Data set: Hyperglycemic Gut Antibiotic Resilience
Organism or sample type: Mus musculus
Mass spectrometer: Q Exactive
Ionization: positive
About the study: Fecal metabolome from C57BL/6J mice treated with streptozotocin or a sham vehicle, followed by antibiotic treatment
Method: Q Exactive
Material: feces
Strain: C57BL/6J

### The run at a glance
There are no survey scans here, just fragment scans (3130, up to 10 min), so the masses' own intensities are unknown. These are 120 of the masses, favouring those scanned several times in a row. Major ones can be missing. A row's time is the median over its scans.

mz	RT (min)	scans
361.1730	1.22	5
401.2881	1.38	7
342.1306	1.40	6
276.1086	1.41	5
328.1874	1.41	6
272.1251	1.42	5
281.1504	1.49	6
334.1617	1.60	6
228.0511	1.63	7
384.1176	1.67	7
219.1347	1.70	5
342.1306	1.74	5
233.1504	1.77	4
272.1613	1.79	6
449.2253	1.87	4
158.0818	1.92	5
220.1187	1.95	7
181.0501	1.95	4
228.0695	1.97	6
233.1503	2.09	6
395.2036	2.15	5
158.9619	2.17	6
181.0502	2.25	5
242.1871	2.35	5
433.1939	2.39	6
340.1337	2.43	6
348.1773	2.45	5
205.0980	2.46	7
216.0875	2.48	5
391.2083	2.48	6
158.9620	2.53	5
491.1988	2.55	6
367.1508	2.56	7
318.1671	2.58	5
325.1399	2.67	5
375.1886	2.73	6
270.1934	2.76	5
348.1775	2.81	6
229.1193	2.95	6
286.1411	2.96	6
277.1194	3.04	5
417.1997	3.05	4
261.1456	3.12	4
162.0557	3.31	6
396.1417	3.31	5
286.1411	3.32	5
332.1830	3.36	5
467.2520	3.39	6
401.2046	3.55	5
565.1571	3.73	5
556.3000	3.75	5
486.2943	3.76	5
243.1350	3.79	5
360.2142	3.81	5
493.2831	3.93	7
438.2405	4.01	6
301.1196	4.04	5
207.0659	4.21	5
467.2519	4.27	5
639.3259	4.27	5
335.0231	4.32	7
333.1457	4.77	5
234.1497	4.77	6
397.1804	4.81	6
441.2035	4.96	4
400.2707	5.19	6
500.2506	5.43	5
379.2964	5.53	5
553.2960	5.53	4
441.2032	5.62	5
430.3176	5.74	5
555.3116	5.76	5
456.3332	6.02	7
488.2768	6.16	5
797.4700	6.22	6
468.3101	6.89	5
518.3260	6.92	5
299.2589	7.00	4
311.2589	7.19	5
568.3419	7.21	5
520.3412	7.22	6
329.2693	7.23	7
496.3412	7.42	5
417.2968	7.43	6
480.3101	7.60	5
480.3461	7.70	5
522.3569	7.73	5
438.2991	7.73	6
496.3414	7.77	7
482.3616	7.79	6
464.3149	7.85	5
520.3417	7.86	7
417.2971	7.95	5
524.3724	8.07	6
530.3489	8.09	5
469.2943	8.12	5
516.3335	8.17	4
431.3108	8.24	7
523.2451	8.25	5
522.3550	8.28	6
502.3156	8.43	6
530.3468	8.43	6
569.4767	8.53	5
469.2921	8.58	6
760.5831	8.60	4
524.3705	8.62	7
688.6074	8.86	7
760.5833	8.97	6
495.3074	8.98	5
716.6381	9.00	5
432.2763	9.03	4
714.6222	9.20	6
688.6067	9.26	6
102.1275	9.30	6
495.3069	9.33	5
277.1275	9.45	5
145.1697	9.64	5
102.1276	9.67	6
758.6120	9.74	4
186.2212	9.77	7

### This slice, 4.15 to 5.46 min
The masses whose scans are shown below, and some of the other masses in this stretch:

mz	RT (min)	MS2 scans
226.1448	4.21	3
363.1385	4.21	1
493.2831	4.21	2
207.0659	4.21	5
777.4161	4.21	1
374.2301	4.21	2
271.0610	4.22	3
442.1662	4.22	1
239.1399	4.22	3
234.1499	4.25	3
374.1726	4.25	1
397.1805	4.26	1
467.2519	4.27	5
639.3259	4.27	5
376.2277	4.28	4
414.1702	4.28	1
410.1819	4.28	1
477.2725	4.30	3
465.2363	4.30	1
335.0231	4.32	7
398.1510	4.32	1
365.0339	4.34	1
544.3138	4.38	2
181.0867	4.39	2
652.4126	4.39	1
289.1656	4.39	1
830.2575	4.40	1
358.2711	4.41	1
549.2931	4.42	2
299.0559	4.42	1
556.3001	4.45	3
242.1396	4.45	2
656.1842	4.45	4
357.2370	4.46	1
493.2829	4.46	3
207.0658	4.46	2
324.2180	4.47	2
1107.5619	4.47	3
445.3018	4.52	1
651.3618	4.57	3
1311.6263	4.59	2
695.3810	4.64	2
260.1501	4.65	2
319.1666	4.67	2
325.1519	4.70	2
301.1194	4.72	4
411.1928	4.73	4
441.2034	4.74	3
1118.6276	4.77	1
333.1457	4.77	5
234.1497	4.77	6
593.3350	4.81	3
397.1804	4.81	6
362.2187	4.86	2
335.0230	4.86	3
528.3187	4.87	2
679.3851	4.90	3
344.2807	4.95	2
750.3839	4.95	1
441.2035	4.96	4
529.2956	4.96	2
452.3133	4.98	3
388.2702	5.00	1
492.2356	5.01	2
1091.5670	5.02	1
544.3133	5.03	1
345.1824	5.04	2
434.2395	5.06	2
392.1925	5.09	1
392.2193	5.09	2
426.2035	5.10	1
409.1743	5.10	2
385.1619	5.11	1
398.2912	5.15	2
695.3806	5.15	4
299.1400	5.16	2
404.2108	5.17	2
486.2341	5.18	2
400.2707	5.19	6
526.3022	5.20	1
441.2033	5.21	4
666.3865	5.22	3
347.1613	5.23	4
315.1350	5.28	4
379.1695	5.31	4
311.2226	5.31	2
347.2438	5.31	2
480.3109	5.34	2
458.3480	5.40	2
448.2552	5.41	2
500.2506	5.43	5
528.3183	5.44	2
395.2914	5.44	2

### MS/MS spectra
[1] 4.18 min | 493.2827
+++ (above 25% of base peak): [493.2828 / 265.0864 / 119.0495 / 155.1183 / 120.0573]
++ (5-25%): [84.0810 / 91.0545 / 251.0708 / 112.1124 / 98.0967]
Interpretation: C28H37N4O4+; most likely C28H36N4O4 as [M+H]+. No structure assigned. (p = 0.77).
Peaks:
493.2828 C28H37N4O4+ (precursor)
265.0864 C17H13O3+
251.0708 C16H11O3+
155.1183 C8H15N2O+
120.0573 C8H8O+•
119.0495 C8H7O+
112.1124 C7H14N+
98.0967 C6H12N+
91.0545 C7H7+
84.0810 C5H10N+
Structure candidates for C28H36N4O4 [M+H]+, most likely first:
O=C1C2c3cc(ccc3OC2c2ccc(O)cc2)C2CC(O)=NCCCN1CCCCNCCCN2: 24%
O=C1CC2NCCCNCCCCN(CCCN1)C(=O)C=Cc1ccc(O)c(c1)Oc1ccc2cc1: 20%
O=C1CC2NCCCNCCCCN(CCCN1)C(=O)C1c3c(cccc32)OC1c1ccc(O)cc1: 6%
O=C1CC2NCCCCNCCCN(CCCN1)C(=O)C1c3cc2ccc3OC1c1ccc(O)cc1: 3%
something else: 47%

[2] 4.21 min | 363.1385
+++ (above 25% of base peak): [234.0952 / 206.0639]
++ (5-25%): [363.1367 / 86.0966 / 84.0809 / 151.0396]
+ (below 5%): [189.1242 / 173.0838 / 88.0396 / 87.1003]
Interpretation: Ion formula probably C18H23N2O4S+. A better scan would help confirm this. (p = 0.80).
Peaks:
363.1367 C18H23N2O4S+ (precursor)
234.0952 C13H16NOS+
206.0639 C11H12NOS+
189.1242 C8H17N2O3+
151.0396 C8H7O3+
86.0966 C5H12N+
84.0809 C5H10N+

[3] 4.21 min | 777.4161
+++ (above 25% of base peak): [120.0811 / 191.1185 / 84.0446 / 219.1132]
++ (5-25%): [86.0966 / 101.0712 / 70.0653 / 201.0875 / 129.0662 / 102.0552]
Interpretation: C36H57N8O11+; most likely C36H56N8O11 as [M+H]+. No structure assigned. (p = 0.73).
Peaks:
219.1132 C12H15N2O2+
201.0875 C8H13N2O4+
191.1185 C11H15N2O+
129.0662 C5H9N2O2+
120.0811 C8H10N+
102.0552 C4H8NO2+
101.0712 C4H9N2O+
86.0966 C5H12N+
84.0446 C4H6NO+
70.0653 C4H8N+

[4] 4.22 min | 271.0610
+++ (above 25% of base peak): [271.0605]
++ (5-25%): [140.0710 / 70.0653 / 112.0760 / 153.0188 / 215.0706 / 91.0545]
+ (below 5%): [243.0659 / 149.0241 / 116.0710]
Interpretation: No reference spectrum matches. No formula scored well. Precursor loses CO to 243.0659. Fragments with one fitting formula: 140.0710 C7H10NO2+, 116.0710 C5H10NO2+, 112.0760 C6H10NO+, 91.0545 C7H7+, 70.0653 C4H8N+. Often a marker: 91.0545 (benzyl or tropylium), 70.0653 (proline immonium); isomers are possible.

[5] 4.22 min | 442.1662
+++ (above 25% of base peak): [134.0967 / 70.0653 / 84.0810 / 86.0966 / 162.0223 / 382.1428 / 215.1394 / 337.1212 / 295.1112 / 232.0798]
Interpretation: C19H28N3O7S+; most likely C19H27N3O7S as [M+H]+. No structure assigned. (p = 0.81).
Peaks:
382.1428 C17H24N3O5S+ (C2H4O2 lost)
337.1212 C16H21N2O4S+
295.1112 C14H19N2O3S+
232.0798 C13H14NOS+
215.1394 C10H19N2O3+
162.0223 C5H8NO3S+
134.0967 C9H12N+
86.0966 C5H12N+
84.0810 C5H10N+
70.0653 C4H8N+

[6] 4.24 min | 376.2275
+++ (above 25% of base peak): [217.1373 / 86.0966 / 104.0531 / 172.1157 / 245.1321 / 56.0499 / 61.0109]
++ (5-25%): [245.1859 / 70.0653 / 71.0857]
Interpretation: Tentatively Leu-Ile-Met, CCC(C)C(NC(=O)C(N)CC(C)C)C(=O)NC(CCSC)C(=O)O or a related isomer (C17H33N3O4S, [M+H]+). A better scan would help confirm this. (p = 0.51).
Peaks:
245.1859 C12H25N2O3+
245.1321 C11H21N2O2S+
217.1373 C10H21N2OS+
172.1157 C9H18NS+
104.0531 C4H10NS+
86.0966 C5H12N+
71.0857 C5H11+
70.0653 C4H8N+
61.0109 C2H5S+
56.0499 C3H6N+

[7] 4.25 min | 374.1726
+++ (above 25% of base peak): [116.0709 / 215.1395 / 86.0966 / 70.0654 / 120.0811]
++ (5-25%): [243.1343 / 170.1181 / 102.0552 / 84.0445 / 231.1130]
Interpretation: Tentatively O=C1CCC(C(=O)NC(Cc2ccccc2)C(=O)N2CCCC2C(=O)O)N1 or a related isomer (C19H23N3O5, [M+H]+). A better scan would help confirm this. (p = 0.56).
Peaks:
243.1343 C11H19N2O4+
231.1130 C13H15N2O2+
215.1395 C10H19N2O3+
170.1181 C9H16NO2+
120.0811 C8H10N+
116.0709 C5H10NO2+
102.0552 C4H8NO2+
86.0966 C5H12N+
84.0445 C4H6NO+
70.0654 C4H8N+

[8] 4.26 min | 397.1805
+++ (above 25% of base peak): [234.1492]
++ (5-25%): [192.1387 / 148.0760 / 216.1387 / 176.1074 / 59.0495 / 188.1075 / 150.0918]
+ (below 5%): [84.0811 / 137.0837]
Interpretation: Ion formula probably C19H29N2O5S+. (p = 0.56).
Peaks:
234.1492 C14H20NO2+
216.1387 C14H18NO+
192.1387 C12H18NO+
188.1075 C12H14NO+
176.1074 C11H14NO+
150.0918 C9H12NO+
148.0760 C9H10NO+
59.0495 C3H7O+

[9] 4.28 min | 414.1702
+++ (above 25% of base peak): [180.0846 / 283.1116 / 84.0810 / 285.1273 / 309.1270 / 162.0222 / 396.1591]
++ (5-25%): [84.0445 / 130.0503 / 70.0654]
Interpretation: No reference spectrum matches. Tentative formulas, best first: C18H28N3O6S+ 0.72. The first would be C18H27N3O6S as [M+H]+. Under C18H28N3O6S+: fragments: 396.1591 C18H26N3O5S+, 309.1270 C15H21N2O3S+, 285.1273 C13H21N2O3S+, 283.1116 C13H19N2O3S+, 180.0846 C10H14NS+, 162.0222 C5H8NO3S+, 130.0503 C5H8NO3+, 84.0810 C5H10N+, 84.0445 C4H6NO+, 70.0654 C4H8N+. Precursor loses H2O to 396.1591, C5H7NO3 to 285.1273.

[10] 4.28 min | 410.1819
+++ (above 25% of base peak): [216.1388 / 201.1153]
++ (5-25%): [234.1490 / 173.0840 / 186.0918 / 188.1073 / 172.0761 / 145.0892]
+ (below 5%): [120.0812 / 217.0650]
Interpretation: Ion formula probably C20H28NO8+. A better scan would help confirm this. (p = 0.85).
Peaks:
234.1490 C14H20NO2+
217.0650 C16H9O+
216.1388 C14H18NO+
201.1153 C13H15NO+•
188.1073 C12H14NO+
186.0918 C12H12NO+
173.0840 C11H11NO+•
172.0761 C11H10NO+

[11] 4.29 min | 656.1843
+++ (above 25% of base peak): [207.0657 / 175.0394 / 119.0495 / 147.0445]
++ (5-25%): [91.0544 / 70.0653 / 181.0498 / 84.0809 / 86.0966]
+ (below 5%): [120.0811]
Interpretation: C28H34NO17+; most likely C28H30O17 as [M+NH4]+. No structure assigned. (p = 0.76).
Peaks:
207.0657 C11H11O4+
181.0498 C9H9O4+
175.0394 C10H7O3+
147.0445 C9H7O2+
119.0495 C8H7O+
91.0544 C7H7+

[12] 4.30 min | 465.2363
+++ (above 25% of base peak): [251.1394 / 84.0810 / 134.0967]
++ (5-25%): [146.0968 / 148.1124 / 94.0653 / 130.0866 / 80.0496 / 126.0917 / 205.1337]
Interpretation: Ion formula probably C22H33N4O7+. Another ion of the same compound would help confirm this. (p = 0.57).
Peaks:
251.1394 C13H19N2O3+
205.1337 C12H17N2O+
148.1124 C10H14N+
146.0968 C10H12N+
134.0967 C9H12N+
130.0866 C6H12NO2+
126.0917 C7H12NO+
94.0653 C6H8N+
84.0810 C5H10N+
80.0496 C5H6N+

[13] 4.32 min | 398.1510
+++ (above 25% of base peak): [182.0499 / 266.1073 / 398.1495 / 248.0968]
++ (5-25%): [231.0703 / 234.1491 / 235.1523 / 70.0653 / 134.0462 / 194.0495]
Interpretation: [M+H]+ of C16H23N5O5S; best candidate, uncertain: 2-Methylthioribosyl-trans-zeatin, CSc1nc(NCC=C(C)CO)c2ncn(C3OC(CO)C(O)C3O)c2n1. (p = 0.66).
Peaks:
398.1495 C16H24N5O5S+ (precursor)
266.1073 C11H16N5OS+
234.1491 C14H20NO2+
231.0703 C11H11N4S+
182.0499 C6H8N5S+
134.0462 C5H4N5+
70.0653 C4H8N+
Structure candidates for C16H23N5O5S [M+H]+, most likely first:
2-Methylthioribosyl-trans-zeatin, CSc1nc(NCC=C(C)CO)c2ncn(C3OC(CO)C(O)C3O)c2n1: 66%
something else: 34%

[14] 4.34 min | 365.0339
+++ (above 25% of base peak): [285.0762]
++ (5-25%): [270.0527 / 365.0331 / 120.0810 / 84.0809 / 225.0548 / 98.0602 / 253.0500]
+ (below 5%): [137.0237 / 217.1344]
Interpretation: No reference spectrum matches. No formula scored well. Precursor loses SO3 to 285.0762. Fragments with one fitting formula: 120.0810 C8H10N+, 98.0602 C5H8NO+, 84.0809 C5H10N+.

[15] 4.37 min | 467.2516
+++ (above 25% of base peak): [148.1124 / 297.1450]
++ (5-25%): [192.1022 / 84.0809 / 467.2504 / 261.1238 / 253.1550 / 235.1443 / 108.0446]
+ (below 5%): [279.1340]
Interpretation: Ion formula probably C22H35N4O7+. (p = 0.74). Class: Carboxylic acids and derivatives.
Peaks:
467.2504 C22H35N4O7+ (precursor)
297.1450 C14H21N2O5+
279.1340 C14H19N2O4+
261.1238 C14H17N2O3+
253.1550 C13H21N2O3+
235.1443 C13H19N2O2+
192.1022 C11H14NO2+
148.1124 C10H14N+
108.0446 C6H6NO+
84.0809 C5H10N+

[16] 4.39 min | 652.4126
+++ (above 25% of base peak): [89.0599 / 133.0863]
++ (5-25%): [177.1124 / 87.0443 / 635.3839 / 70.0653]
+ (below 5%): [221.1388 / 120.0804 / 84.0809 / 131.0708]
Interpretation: Ion formula probably C28H62NO15+. (p = 0.90). Class: Organooxygen compounds.
Peaks:
635.3839 C28H59O15+ (NH3 lost)
221.1388 C10H21O5+
177.1124 C8H17O4+
133.0863 C6H13O3+
89.0599 C4H9O2+
87.0443 C4H7O2+

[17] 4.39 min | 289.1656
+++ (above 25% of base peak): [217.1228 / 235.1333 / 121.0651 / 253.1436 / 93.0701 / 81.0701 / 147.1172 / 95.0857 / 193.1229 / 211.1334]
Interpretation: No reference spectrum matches. No formula scored well. Precursor loses 2 H2O to 253.1436, 3 H2O to 235.1333. Fragments with one fitting formula: 95.0857 C7H11+, 93.0701 C7H9+, 81.0701 C6H9+.

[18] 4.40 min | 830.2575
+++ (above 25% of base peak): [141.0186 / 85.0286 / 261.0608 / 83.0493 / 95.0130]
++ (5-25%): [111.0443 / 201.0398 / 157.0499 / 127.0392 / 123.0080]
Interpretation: C32H48NO24+; most likely C32H44O24 as [M+NH4]+. No structure assigned. (p = 0.80).
Peaks:
261.0608 C10H13O8+
201.0398 C8H9O6+
157.0499 C7H9O4+
141.0186 C6H5O4+
127.0392 C6H7O3+
111.0443 C6H7O2+
95.0130 C5H3O2+
85.0286 C4H5O2+
83.0493 C5H7O+

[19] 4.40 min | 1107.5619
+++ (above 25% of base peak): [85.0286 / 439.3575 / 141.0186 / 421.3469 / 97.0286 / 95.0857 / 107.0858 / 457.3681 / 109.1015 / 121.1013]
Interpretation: Tentatively CC1(C)CC2C3=CCC4C5(C)CCC(OC6OC(C(=O)O)C(O)C(O)C6OC6OC(CO)C(O)C(O)C6OC6OC(CO)C(O)C(O)C6O)C(C)(CO)C5CCC4(C)C3(C)CCC2(C)C(OC2OCC(O)C(O)C2O)C1O or a related isomer (C53H86O24, [M+H]+). (p = 0.53). Class: Prenol lipids.
Peaks:
457.3681 C30H49O3+
439.3575 C30H47O2+
421.3469 C30H45O+
141.0186 C6H5O4+
121.1013 C9H13+
109.1015 C8H13+
107.0858 C8H11+
97.0286 C5H5O2+
95.0857 C7H11+
85.0286 C4H5O2+

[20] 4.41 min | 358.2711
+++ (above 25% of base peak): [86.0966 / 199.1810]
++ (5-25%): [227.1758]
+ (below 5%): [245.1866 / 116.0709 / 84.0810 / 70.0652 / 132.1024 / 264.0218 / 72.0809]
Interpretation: C18H36N3O4+; most likely C18H35N3O4 as [M+H]+. No structure assigned. (p = 0.98).
Peaks:
245.1866 C12H25N2O3+
227.1758 C12H23N2O2+
199.1810 C11H23N2O+
86.0966 C5H12N+
Structure candidates for C18H35N3O4 [M+H]+, most likely first:
Leu-leu-leu, CC(C)CC(N)C(=O)NC(CC(C)C)C(=O)NC(CC(C)C)C(=O)O: 15%
Ile-Ile-Ile, CCC(C)C(N)C(=O)NC(C(=O)NC(C(=O)O)C(C)CC)C(C)CC: 4%
something else: 81%

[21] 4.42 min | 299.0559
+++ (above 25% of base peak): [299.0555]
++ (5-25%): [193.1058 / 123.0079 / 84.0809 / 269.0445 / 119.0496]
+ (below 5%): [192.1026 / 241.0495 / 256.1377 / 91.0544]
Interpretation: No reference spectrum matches. No formula scored well. Precursor loses CH2O to 269.0445. Fragments with one fitting formula: 91.0544 C7H7+, 84.0809 C5H10N+. Often a marker: 91.0544 (benzyl or tropylium), 84.0809 (lysine or pipecolate immonium); isomers are possible.

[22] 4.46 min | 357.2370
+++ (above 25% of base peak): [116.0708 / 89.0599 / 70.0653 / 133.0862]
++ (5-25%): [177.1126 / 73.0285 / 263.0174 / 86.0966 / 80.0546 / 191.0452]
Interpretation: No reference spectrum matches. No formula scored well. Fragments with one fitting formula: 133.0862 C6H13O3+, 116.0708 C5H10NO2+, 89.0599 C4H9O2+, 86.0966 C5H12N+, 73.0285 C3H5O2+, 70.0653 C4H8N+. Often a marker: 133.0862 (polyethylene glycol unit), 89.0599 (polyethylene glycol unit), 70.0653 (proline immonium); isomers are possible.

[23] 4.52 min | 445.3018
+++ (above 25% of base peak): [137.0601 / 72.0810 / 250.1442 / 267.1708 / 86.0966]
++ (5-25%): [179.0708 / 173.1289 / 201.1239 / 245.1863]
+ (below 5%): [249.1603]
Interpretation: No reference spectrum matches. No formula scored well. Fragments with one fitting formula: 173.1289 C8H17N2O2+, 86.0966 C5H12N+, 72.0810 C4H10N+. Often a marker: 86.0966 (leucine or isoleucine immonium); isomers are possible.

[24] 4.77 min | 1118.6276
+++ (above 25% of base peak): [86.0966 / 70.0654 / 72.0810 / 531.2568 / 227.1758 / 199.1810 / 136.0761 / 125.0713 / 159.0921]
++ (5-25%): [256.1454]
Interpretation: C56H84N11O13+; most likely C56H83N11O13 as [M+H]+. No structure assigned. (p = 0.73).
Peaks:
256.1454 C15H18N3O+
227.1758 C12H23N2O2+
199.1810 C11H23N2O+
159.0921 C10H11N2+
136.0761 C8H10NO+
125.0713 C6H9N2O+
86.0966 C5H12N+
72.0810 C4H10N+
70.0654 C4H8N+
Structure candidates for C56H83N11O13 [M+H]+, most likely first:
CC(C)CC(N)C(=O)NC(CC(C)C)C(=O)NC(C(=O)NC(C(=O)NC(Cc1ccc(O)cc1)C(=O)N1CCCC1C(=O)NC(Cc1c[nH]c2ccccc12)C(=O)NC(C(=O)NC(CCC(N)=O)C(=O)O)C(C)O)C(C)C)C(C)C (in silico): 16%
something else: 84%

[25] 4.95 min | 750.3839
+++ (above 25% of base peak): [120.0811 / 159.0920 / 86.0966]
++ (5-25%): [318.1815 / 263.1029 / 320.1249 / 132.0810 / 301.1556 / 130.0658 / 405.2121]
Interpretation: C38H52N7O9+; most likely C38H51N7O9 as [M+H]+. No structure assigned. (p = 0.94). Class: Polypeptides.
Peaks:
318.1815 C17H24N3O3+
301.1556 C17H21N2O3+
263.1029 C13H15N2O4+
159.0920 C10H11N2+
132.0810 C9H10N+
130.0658 C9H8N+
120.0811 C8H10N+
86.0966 C5H12N+

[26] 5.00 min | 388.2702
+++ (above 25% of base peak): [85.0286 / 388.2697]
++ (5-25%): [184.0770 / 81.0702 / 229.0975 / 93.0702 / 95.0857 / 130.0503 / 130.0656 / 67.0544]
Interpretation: acylcarnitine; CAR 13:1;O2; C20H37NO6; [M+H]+.
Peaks:
388.2697 C20H38NO6+ (precursor)
184.0770 C12H10NO+
130.0656 C9H8N+
130.0503 C5H8NO3+
95.0857 C7H11+
93.0702 C7H9+
85.0286 C4H5O2+
81.0702 C6H9+
67.0544 C5H7+

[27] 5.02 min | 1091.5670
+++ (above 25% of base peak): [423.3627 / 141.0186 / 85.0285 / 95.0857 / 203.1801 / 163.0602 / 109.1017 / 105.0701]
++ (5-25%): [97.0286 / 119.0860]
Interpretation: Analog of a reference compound (CC1(C)CC2C3=CCC4C5(C)CCC(OC6OC(C(=O)O)C(O)C(O)C6OC6OC(CO)C(O)C(O)C6O)C(C)(CO)C5CCC4(C)C3(C)CCC2(C)C(OC2OCC(O)C(OC3OC(CO)C(O)C(O)C3O)C2O)C1O); mass difference -15.9949, -O. Likely C53H86O23, observed as [M+H]+. Reads as one oxygen fewer (a deoxy form). The formula is firmer than the structure.
Peaks:
423.3627 C30H47O+
203.1801 C15H23+
163.0602 C6H11O5+
141.0186 C6H5O4+
119.0860 C9H11+
109.1017 C8H13+
105.0701 C8H9+
97.0286 C5H5O2+
95.0857 C7H11+
85.0285 C4H5O2+

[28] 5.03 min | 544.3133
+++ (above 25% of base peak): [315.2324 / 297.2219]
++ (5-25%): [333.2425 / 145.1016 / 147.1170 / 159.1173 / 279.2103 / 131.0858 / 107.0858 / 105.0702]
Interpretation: C27H46NO10+; most likely C27H42O10 as [M+NH4]+. No structure assigned. (p = 0.99).
Peaks:
333.2425 C21H33O3+
315.2324 C21H31O2+
297.2219 C21H29O+
279.2103 C21H27+
159.1173 C12H15+
147.1170 C11H15+
145.1016 C11H13+
131.0858 C10H11+
107.0858 C8H11+
105.0702 C8H9+

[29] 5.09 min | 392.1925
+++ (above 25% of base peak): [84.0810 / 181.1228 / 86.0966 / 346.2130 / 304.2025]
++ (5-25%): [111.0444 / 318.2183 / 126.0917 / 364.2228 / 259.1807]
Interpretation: Composition C17H30NO9+; not identified further. (p = 0.97).
Peaks:
181.1228 C11H17O2+
111.0444 C6H7O2+

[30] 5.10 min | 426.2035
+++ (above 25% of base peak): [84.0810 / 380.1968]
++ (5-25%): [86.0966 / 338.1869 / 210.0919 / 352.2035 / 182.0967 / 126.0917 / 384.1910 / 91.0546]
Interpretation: Composition C23H28N3O5+; not identified further. (p = 0.97).
Peaks:
384.1910 C21H26N3O4+ (C2H2O lost)
380.1968 C22H26N3O3+ (CH2O2 lost)
352.2035 C21H26N3O2+ (C2H2O3 lost)
338.1869 C20H24N3O2+ (C3H4O3 lost)
210.0919 C14H12NO+
182.0967 C13H12N+
126.0917 C7H12NO+
91.0546 C7H7+
86.0966 C5H12N+
84.0810 C5H10N+

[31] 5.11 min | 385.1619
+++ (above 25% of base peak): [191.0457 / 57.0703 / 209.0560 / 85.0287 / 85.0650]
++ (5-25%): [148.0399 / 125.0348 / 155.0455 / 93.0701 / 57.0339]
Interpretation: C17H25N2O8+; most likely C17H24N2O8 as [M+H]+. No structure assigned. (p = 0.91).
Peaks:
209.0560 C9H9N2O4+
191.0457 C9H7N2O3+
155.0455 C6H7N2O3+
148.0399 C8H6NO2+
125.0348 C5H5N2O2+
93.0701 C7H9+
85.0650 C5H9O+
85.0287 C4H5O2+
57.0703 C4H9+
57.0339 C3H5O+

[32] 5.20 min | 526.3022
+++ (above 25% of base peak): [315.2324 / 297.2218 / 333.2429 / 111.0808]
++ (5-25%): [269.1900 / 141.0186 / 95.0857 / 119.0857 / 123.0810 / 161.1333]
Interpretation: C27H44NO9+; most likely C27H40O9 as [M+NH4]+. No structure assigned. (p = 0.98). Class: Steroids and steroid derivatives.
Peaks:
333.2429 C21H33O3+
315.2324 C21H31O2+
297.2218 C21H29O+
269.1900 C19H25O+
161.1333 C12H17+
141.0186 C6H5O4+
123.0810 C8H11O+
119.0857 C9H11+
111.0808 C7H11O+
95.0857 C7H11+

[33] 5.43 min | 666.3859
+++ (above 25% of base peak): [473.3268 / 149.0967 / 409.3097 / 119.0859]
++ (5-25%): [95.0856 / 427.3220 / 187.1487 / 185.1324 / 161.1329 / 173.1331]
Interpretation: C35H56NO11+; most likely C35H52O11 as [M+NH4]+. No structure assigned. (p = 0.96).
Peaks:
473.3268 C29H45O5+
427.3220 C28H43O3+
409.3097 C28H41O2+
187.1487 C14H19+
185.1324 C14H17+
173.1331 C13H17+
161.1329 C12H17+
149.0967 C10H13O+
119.0859 C9H11+
95.0856 C7H11+

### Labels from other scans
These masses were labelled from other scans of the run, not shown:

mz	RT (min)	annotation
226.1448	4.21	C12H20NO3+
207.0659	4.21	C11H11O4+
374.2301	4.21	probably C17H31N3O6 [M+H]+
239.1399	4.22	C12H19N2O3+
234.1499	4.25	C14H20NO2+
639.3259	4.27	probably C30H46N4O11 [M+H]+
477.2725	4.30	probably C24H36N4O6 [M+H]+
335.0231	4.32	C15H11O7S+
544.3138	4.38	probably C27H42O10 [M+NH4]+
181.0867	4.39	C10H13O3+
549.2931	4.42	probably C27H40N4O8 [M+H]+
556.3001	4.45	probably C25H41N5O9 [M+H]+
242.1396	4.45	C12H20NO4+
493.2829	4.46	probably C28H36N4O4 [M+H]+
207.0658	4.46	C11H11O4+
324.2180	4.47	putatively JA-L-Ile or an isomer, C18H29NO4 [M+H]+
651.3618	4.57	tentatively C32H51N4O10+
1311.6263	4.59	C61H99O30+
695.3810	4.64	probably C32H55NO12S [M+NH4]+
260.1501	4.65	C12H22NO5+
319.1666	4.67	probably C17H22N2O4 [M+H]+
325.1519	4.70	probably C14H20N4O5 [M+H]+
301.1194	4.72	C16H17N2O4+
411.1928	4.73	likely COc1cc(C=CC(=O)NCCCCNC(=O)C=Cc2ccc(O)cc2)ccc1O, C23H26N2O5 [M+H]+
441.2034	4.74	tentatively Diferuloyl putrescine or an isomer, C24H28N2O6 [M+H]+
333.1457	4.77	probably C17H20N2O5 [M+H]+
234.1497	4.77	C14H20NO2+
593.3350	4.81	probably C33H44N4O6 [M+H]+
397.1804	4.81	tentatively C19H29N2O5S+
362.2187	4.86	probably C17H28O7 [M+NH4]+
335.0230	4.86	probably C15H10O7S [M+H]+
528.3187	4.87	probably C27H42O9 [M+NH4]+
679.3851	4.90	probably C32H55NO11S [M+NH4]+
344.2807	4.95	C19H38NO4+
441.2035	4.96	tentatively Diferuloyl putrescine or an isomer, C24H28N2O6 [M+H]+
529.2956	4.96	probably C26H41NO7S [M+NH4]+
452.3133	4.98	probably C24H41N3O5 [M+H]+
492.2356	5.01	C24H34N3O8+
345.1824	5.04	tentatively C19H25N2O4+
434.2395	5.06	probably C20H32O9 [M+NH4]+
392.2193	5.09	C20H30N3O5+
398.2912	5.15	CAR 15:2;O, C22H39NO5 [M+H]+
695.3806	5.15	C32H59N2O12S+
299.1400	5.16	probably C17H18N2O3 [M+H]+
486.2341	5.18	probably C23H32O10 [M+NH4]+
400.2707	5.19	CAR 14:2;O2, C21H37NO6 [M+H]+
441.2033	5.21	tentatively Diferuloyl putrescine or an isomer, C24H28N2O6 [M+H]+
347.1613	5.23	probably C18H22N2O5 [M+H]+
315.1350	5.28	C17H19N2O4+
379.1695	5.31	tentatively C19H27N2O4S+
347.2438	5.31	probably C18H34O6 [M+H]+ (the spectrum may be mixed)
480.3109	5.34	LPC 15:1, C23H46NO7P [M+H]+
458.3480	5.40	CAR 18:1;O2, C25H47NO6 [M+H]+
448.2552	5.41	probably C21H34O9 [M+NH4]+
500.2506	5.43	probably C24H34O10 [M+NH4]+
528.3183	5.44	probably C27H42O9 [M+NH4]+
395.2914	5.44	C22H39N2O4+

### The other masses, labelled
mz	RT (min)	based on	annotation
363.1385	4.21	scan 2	tentatively C18H23N2O4S+
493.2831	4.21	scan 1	probably C28H36N4O4 [M+H]+
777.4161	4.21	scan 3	probably C36H56N8O11 [M+H]+
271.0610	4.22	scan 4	unlabelled
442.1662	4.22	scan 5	probably C19H27N3O7S [M+H]+
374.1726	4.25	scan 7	tentatively O=C1CCC(C(=O)NC(Cc2ccccc2)C(=O)N2CCCC2C(=O)O)N1 or an isomer, C19H23N3O5 [M+H]+
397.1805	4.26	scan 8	tentatively C19H29N2O5S+
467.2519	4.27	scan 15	tentatively C22H35N4O7+
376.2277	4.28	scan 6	tentatively Leu-Ile-Met or an isomer, C17H33N3O4S [M+H]+
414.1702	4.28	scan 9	unlabelled
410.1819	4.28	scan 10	tentatively C20H28NO8+
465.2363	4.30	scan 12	tentatively C22H33N4O7+
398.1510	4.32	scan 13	tentatively 2-Methylthioribosyl-trans-zeatin, C16H23N5O5S [M+H]+
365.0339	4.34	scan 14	unlabelled
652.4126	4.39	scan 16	tentatively C28H62NO15+
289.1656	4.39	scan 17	unlabelled
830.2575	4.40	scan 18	probably C32H44O24 [M+NH4]+
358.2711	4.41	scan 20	probably C18H35N3O4 [M+H]+
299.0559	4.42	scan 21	unlabelled
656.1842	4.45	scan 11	probably C28H30O17 [M+NH4]+
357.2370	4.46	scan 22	unlabelled
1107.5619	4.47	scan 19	tentatively CC1(C)CC2C3=CCC4C5(C)CCC(OC6OC(C(=O)O)C(O)C(O)C6OC6OC(CO)C(O)C(O)C6OC6OC(CO)C(O)C(O)C6O)C(C)(CO)C5CCC4(C)C3(C)CCC2(C)C(OC2OCC(O)C(O)C2O)C1O or an isomer, C53H86O24 [M+H]+
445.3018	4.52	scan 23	unlabelled
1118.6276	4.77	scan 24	probably C56H83N11O13 [M+H]+
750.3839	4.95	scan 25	probably C38H51N7O9 [M+H]+
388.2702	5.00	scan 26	CAR 13:1;O2, C20H37NO6 [M+H]+
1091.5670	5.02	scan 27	probably C53H86O23 [M+H]+
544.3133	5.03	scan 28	probably C27H42O10 [M+NH4]+
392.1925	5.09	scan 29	C17H30NO9+
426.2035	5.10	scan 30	C23H28N3O5+
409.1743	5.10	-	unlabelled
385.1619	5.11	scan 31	probably C17H24N2O8 [M+H]+
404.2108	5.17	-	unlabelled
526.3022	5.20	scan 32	probably C27H40O9 [M+NH4]+
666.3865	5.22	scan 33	probably C35H52O11 [M+NH4]+
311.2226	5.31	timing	probably [M+H-2H2O]+ of the molecule that gives 347.2438 (C18H34O6)

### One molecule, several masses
- At 5.31 min, 2 masses probably come from one molecule, C18H34O6: 347.2438 [M+H]+ and 311.2226 [M+H-2H2O]+.